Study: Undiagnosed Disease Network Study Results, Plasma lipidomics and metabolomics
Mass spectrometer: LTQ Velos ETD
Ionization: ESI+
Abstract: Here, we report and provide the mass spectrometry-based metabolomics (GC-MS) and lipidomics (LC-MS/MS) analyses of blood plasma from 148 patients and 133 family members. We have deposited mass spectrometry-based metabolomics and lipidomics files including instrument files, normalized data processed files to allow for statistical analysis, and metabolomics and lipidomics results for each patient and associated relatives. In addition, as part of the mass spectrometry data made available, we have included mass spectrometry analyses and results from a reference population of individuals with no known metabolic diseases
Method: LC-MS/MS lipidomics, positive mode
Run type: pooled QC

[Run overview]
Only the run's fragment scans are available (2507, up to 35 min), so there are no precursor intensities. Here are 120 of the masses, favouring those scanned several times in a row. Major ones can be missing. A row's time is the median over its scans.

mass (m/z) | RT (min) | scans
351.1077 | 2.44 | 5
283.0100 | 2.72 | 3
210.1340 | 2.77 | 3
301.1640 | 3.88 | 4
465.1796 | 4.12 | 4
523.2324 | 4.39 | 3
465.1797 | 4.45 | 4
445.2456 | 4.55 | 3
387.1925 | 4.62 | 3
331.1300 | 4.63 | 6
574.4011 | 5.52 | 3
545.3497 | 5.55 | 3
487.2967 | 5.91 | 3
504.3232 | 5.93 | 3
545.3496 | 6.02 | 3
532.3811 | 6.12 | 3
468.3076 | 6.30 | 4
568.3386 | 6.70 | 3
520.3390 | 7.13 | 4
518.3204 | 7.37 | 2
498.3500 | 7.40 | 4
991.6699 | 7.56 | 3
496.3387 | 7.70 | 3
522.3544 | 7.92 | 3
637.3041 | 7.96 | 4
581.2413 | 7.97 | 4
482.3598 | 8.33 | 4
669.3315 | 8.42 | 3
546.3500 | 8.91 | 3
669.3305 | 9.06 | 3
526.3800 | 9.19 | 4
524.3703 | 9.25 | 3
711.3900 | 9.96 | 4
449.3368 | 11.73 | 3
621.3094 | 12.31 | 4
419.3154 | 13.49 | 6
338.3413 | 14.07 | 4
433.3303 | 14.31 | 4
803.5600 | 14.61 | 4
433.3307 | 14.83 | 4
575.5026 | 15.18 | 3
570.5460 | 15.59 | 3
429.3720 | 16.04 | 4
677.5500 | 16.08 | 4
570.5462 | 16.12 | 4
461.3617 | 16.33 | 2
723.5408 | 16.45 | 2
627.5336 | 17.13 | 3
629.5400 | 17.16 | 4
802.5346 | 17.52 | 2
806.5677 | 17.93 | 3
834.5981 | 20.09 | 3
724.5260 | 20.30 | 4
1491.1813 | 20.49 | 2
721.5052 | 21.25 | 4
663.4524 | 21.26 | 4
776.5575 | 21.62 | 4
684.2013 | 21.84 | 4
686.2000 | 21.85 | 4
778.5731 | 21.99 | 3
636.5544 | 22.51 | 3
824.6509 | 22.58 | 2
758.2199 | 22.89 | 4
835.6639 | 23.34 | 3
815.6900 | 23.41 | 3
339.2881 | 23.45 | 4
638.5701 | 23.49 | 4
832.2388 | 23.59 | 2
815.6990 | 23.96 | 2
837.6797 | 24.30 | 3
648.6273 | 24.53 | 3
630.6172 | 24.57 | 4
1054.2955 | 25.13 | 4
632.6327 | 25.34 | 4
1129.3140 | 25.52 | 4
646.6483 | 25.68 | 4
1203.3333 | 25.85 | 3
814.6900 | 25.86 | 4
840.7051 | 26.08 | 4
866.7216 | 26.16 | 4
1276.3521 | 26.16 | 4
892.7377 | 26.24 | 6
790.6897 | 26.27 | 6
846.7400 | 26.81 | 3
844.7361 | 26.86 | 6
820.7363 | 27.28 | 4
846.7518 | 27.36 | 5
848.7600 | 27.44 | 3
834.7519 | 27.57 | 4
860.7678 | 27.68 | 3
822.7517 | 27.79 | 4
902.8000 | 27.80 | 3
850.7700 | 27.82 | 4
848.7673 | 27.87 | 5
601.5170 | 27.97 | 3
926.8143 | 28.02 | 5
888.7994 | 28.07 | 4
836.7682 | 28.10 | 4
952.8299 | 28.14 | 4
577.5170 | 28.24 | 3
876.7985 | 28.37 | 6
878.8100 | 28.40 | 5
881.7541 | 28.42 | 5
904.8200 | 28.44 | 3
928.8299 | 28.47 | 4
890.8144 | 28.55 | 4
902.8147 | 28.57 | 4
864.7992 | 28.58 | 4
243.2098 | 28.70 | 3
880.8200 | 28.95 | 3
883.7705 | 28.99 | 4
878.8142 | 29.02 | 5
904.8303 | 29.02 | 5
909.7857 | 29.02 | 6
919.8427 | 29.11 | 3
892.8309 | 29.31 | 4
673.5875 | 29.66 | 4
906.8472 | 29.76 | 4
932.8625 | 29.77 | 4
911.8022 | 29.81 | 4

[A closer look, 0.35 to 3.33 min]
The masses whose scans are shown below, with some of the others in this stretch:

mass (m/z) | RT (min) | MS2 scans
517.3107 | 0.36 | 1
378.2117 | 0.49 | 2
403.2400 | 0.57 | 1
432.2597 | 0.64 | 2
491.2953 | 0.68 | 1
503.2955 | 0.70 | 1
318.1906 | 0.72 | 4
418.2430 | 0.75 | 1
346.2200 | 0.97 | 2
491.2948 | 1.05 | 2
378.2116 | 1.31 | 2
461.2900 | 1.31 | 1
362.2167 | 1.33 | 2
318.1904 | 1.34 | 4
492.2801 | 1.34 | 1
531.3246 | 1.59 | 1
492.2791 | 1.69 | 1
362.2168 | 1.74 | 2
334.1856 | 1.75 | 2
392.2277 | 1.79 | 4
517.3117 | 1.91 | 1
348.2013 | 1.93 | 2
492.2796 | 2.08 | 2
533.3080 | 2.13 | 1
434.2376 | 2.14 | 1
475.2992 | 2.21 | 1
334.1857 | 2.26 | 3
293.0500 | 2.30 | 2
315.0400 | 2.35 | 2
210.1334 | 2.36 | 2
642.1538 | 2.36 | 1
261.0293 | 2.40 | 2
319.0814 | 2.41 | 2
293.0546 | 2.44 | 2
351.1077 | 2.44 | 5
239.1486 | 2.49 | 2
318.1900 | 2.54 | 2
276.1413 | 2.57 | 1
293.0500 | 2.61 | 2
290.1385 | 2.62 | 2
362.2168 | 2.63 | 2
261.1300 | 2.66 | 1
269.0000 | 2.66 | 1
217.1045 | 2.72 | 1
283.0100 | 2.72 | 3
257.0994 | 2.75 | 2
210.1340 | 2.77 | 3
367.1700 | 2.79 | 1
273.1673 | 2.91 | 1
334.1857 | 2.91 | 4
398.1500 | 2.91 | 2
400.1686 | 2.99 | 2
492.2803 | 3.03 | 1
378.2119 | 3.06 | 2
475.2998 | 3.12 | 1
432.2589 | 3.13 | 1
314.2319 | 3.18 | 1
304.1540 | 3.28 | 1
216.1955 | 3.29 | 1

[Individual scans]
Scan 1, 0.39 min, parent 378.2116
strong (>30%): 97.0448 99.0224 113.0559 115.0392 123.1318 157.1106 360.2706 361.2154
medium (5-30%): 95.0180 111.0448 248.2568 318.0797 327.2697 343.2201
Small ions: 115.0392 C5H7O3+.

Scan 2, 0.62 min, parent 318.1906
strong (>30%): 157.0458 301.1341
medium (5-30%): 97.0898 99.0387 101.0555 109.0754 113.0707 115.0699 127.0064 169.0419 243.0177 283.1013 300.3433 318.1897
Composition C15H28NO6+; not identified further. A better scan would help confirm this. Some main peaks are unassigned, so the spectrum may be mixed.

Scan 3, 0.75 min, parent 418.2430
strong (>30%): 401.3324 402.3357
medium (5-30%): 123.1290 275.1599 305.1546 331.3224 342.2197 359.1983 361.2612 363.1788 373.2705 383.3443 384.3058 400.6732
Ion formula probably C20H36NO8+. A better scan would help confirm this. Some main peaks are unassigned, so the spectrum may be mixed.

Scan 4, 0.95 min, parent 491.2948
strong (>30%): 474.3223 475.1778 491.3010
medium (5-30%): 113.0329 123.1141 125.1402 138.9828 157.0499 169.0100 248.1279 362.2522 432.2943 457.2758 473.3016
Precursor loses C5H7NO3 to 362.2522.

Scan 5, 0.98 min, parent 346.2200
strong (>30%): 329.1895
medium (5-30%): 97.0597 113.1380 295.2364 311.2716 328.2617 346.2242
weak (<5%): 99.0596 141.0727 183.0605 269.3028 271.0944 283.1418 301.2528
Composition C17H32NO6+; not identified further. A better scan would help confirm this.

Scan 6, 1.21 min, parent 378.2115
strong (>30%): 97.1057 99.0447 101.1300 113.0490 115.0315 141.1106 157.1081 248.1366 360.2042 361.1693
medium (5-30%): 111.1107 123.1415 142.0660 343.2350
Composition C17H32NO8+; not identified further. A better scan would help confirm this. Some main peaks are unassigned, so the spectrum may be mixed.

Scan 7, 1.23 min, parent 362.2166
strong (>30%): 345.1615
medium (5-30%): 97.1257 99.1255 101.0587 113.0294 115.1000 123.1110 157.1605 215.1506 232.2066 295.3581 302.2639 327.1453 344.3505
Composition C17H32NO7+; not identified further. A better scan would help confirm this. Some main peaks are unassigned, so the spectrum may be mixed.

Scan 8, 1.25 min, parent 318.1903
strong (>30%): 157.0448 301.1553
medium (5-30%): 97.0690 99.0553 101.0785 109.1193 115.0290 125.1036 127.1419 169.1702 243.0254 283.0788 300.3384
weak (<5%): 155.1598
Composition C15H28NO6+; not identified further. A better scan would help confirm this. Some main peaks are unassigned, so the spectrum may be mixed.

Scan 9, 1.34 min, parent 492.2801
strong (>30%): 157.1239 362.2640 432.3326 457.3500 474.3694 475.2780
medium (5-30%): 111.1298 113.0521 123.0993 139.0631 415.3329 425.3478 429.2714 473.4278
Ion formula probably C23H42NO10+. A better scan would help confirm this.

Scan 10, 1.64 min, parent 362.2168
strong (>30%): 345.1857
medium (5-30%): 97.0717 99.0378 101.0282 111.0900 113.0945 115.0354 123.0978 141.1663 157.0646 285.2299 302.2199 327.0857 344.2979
Composition C17H32NO7+; not identified further. A better scan would help confirm this.

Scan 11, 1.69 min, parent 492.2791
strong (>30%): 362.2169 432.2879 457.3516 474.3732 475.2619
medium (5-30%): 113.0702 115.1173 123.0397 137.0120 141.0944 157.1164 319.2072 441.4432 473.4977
Composition C23H42NO10+; not identified further. A better scan would help confirm this.

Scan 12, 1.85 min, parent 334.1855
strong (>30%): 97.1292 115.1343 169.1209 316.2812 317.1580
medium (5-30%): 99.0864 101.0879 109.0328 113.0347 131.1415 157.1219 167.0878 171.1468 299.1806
Small ions: 157.1219 C9H17O2+, 113.0347 C4H5N2O2+.

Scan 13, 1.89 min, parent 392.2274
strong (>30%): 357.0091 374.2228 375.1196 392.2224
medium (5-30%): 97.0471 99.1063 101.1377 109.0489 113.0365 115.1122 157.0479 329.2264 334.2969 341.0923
Small ions: 115.1122 C7H15O+, 109.0489 C3H9O4+.

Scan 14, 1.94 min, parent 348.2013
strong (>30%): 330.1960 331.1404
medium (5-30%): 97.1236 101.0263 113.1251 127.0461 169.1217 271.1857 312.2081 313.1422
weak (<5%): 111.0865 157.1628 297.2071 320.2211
Ion formula probably C16H30NO7+. A better scan would help confirm this. Some main peaks are unassigned, so the spectrum may be mixed.

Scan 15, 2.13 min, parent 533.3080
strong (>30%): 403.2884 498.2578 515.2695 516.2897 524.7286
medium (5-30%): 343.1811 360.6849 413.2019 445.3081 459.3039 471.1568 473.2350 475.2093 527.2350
Ion formula probably C30H45O8+. A better scan would help confirm this. Some main peaks are unassigned, so the spectrum may be mixed.

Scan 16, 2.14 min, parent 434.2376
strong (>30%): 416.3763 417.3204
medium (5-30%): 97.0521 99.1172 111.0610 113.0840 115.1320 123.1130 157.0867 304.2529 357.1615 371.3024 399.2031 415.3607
Ion formula probably C20H36NO9+. A better scan would help confirm this.

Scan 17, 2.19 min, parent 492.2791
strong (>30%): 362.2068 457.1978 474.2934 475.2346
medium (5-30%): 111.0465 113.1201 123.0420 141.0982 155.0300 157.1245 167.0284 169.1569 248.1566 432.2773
Composition C23H42NO10+; not identified further. A better scan would help confirm this. Some main peaks are unassigned, so the spectrum may be mixed.

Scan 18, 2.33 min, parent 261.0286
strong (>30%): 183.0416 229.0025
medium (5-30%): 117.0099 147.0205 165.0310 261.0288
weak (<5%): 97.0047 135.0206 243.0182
Likely metal adduct ion.

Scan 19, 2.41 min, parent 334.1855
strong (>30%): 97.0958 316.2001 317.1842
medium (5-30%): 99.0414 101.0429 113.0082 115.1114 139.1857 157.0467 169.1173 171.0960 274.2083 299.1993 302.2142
Small ions: 115.1114 C7H15O+.

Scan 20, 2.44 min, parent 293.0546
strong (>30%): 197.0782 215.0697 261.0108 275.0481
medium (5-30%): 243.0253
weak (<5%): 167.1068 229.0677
Likely inorganic or metal-containing ion. A better scan would help confirm this.

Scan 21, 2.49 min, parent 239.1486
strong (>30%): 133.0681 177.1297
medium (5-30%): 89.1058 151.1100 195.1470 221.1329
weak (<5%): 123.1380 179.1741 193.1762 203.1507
Composition C10H23O6+; not identified further. A better scan would help confirm this. Some main peaks are unassigned, so the spectrum may be mixed.

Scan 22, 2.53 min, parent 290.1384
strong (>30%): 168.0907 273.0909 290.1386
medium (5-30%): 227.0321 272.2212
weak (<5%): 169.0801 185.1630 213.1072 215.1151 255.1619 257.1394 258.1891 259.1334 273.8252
Composition C16H20NO4+; not identified further. A better scan would help confirm this.

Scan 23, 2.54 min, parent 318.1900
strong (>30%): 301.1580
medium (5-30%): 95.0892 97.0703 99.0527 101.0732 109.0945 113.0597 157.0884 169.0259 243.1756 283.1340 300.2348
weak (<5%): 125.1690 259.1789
Composition C15H28NO6+; not identified further. A better scan would help confirm this. Some main peaks are unassigned, so the spectrum may be mixed.

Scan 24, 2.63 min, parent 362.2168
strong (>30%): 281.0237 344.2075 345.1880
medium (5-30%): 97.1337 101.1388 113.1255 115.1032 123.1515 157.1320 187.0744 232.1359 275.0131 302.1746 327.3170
Composition C17H32NO7+; not identified further. A better scan would help confirm this.

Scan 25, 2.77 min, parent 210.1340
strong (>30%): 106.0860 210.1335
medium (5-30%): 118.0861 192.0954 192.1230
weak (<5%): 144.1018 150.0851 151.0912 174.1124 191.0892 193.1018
[M+H]+ of C8H19NO5; best candidate, uncertain: bis-tris, OCCN(CCO)C(CO)(CO)CO. Likely class: Organonitrogen compounds.
Chance of each structure for C8H19NO5 [M+H]+: bis-tris, OCCN(CCO)C(CO)(CO)CO 65% | none of these 35%
Assigned peaks: 210.1335 = precursor | 192.1230 = C8H18NO4+ (H2O lost) | 118.0861 = C5H12NO2+ (C3H8O3 lost) | 106.0860 = C4H12NO2+ (C4H8O3 lost)

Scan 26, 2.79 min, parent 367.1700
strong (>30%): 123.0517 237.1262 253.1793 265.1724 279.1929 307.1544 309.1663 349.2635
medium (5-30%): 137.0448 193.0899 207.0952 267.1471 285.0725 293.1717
Ion formula probably C17H28NaO7+. A better scan would help confirm this.

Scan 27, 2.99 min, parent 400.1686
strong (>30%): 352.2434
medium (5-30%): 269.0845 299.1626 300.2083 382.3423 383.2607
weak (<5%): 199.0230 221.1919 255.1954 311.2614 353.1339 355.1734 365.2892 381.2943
Composition C21H26N3O3S+; not identified further. A better scan would help confirm this.

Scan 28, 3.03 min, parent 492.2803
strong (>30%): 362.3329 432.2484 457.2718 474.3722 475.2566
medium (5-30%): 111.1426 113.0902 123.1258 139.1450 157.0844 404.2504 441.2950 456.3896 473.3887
Ion formula probably C23H42NO10+. A better scan would help confirm this.

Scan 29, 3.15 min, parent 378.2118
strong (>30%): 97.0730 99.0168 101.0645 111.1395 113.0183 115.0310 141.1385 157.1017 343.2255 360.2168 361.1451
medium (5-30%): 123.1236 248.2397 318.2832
Small ions: 141.1385 C8H17N2+.

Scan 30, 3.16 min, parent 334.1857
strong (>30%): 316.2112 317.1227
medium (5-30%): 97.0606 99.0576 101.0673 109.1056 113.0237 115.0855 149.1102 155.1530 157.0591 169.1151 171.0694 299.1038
Composition C15H28NO7+; not identified further. A better scan would help confirm this. Some main peaks are unassigned, so the spectrum may be mixed.

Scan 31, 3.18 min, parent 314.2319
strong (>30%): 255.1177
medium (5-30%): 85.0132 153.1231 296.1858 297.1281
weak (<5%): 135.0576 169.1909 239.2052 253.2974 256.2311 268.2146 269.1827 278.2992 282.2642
Composition C17H32NO4+; not identified further. A better scan would help confirm this.

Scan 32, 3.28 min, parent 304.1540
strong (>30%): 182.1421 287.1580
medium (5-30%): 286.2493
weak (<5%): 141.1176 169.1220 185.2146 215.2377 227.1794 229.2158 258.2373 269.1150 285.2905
Ion formula probably C17H22NO4+. A better scan would help confirm this.

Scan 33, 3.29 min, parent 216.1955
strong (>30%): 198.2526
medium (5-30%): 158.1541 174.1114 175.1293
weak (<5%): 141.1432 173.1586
Likely formula C12H25NO2 ([M+H]+, ion C12H26NO2+).

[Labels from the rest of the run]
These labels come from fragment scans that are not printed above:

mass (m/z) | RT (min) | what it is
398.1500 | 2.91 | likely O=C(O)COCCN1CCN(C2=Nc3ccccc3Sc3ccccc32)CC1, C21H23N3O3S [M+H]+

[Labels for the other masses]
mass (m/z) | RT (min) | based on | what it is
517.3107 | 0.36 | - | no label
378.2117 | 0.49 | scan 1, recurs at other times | no label (perhaps background, or a peak's tail)
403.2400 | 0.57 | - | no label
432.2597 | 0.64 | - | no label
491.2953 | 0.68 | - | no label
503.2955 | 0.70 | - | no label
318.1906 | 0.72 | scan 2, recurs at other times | probably C15H28NO6+ (the spectrum may be mixed) (perhaps background, or a peak's tail)
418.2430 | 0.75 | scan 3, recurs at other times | tentatively C20H36NO8+ (the spectrum may be mixed) (perhaps background, or a peak's tail)
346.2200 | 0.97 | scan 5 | probably C17H32NO6+
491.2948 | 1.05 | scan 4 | no label
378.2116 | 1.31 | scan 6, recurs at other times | probably C17H32NO8+ (the spectrum may be mixed) (perhaps background, or a peak's tail)
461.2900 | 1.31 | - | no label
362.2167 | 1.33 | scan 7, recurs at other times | probably C17H32NO7+ (the spectrum may be mixed) (perhaps background, or a peak's tail)
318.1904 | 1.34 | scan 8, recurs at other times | probably C15H28NO6+ (the spectrum may be mixed) (perhaps background, or a peak's tail)
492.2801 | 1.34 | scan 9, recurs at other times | tentatively C23H42NO10+ (perhaps background, or a peak's tail)
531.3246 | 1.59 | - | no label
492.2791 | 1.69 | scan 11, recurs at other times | probably C23H42NO10+ (perhaps background, or a peak's tail)
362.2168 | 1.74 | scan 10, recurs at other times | probably C17H32NO7+ (perhaps background, or a peak's tail)
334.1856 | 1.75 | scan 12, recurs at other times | no label (perhaps background, or a peak's tail)
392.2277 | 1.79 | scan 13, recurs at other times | no label (perhaps background, or a peak's tail)
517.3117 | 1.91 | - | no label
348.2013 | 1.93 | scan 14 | tentatively C16H30NO7+ (the spectrum may be mixed)
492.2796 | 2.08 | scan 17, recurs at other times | probably C23H42NO10+ (the spectrum may be mixed) (perhaps background, or a peak's tail)
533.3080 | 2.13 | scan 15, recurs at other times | tentatively C30H45O8+ (the spectrum may be mixed) (perhaps background, or a peak's tail)
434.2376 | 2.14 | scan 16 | tentatively C20H36NO9+
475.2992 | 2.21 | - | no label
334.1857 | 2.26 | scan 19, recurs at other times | no label (perhaps background, or a peak's tail)
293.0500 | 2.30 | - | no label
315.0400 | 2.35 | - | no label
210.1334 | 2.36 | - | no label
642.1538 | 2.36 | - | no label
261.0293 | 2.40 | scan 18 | probably a metal adduct ion
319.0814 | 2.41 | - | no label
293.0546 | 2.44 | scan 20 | probably an inorganic or metal-containing ion
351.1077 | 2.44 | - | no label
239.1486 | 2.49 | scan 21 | probably C10H23O6+ (the spectrum may be mixed)
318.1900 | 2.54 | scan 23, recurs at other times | probably C15H28NO6+ (the spectrum may be mixed) (perhaps background, or a peak's tail)
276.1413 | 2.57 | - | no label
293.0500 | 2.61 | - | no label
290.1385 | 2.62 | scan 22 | probably C16H20NO4+
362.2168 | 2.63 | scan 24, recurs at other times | probably C17H32NO7+ (perhaps background, or a peak's tail)
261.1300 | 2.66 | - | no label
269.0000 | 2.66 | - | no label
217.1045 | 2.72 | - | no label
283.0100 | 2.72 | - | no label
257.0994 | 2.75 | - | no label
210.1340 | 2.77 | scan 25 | tentatively bis-tris, C8H19NO5 [M+H]+, usually a lab contaminant
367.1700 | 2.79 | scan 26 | tentatively C17H28NaO7+
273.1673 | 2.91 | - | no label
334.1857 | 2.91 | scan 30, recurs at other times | probably C15H28NO7+ (the spectrum may be mixed) (perhaps background, or a peak's tail)
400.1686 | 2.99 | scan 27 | probably C21H26N3O3S+
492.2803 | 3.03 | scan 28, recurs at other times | tentatively C23H42NO10+ (perhaps background, or a peak's tail)
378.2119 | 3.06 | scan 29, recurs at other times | no label (perhaps background, or a peak's tail)
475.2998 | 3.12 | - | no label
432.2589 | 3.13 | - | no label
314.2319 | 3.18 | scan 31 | probably C17H32NO4+
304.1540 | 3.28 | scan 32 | tentatively C17H22NO4+
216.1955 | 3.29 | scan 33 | probably C12H25NO2 [M+H]+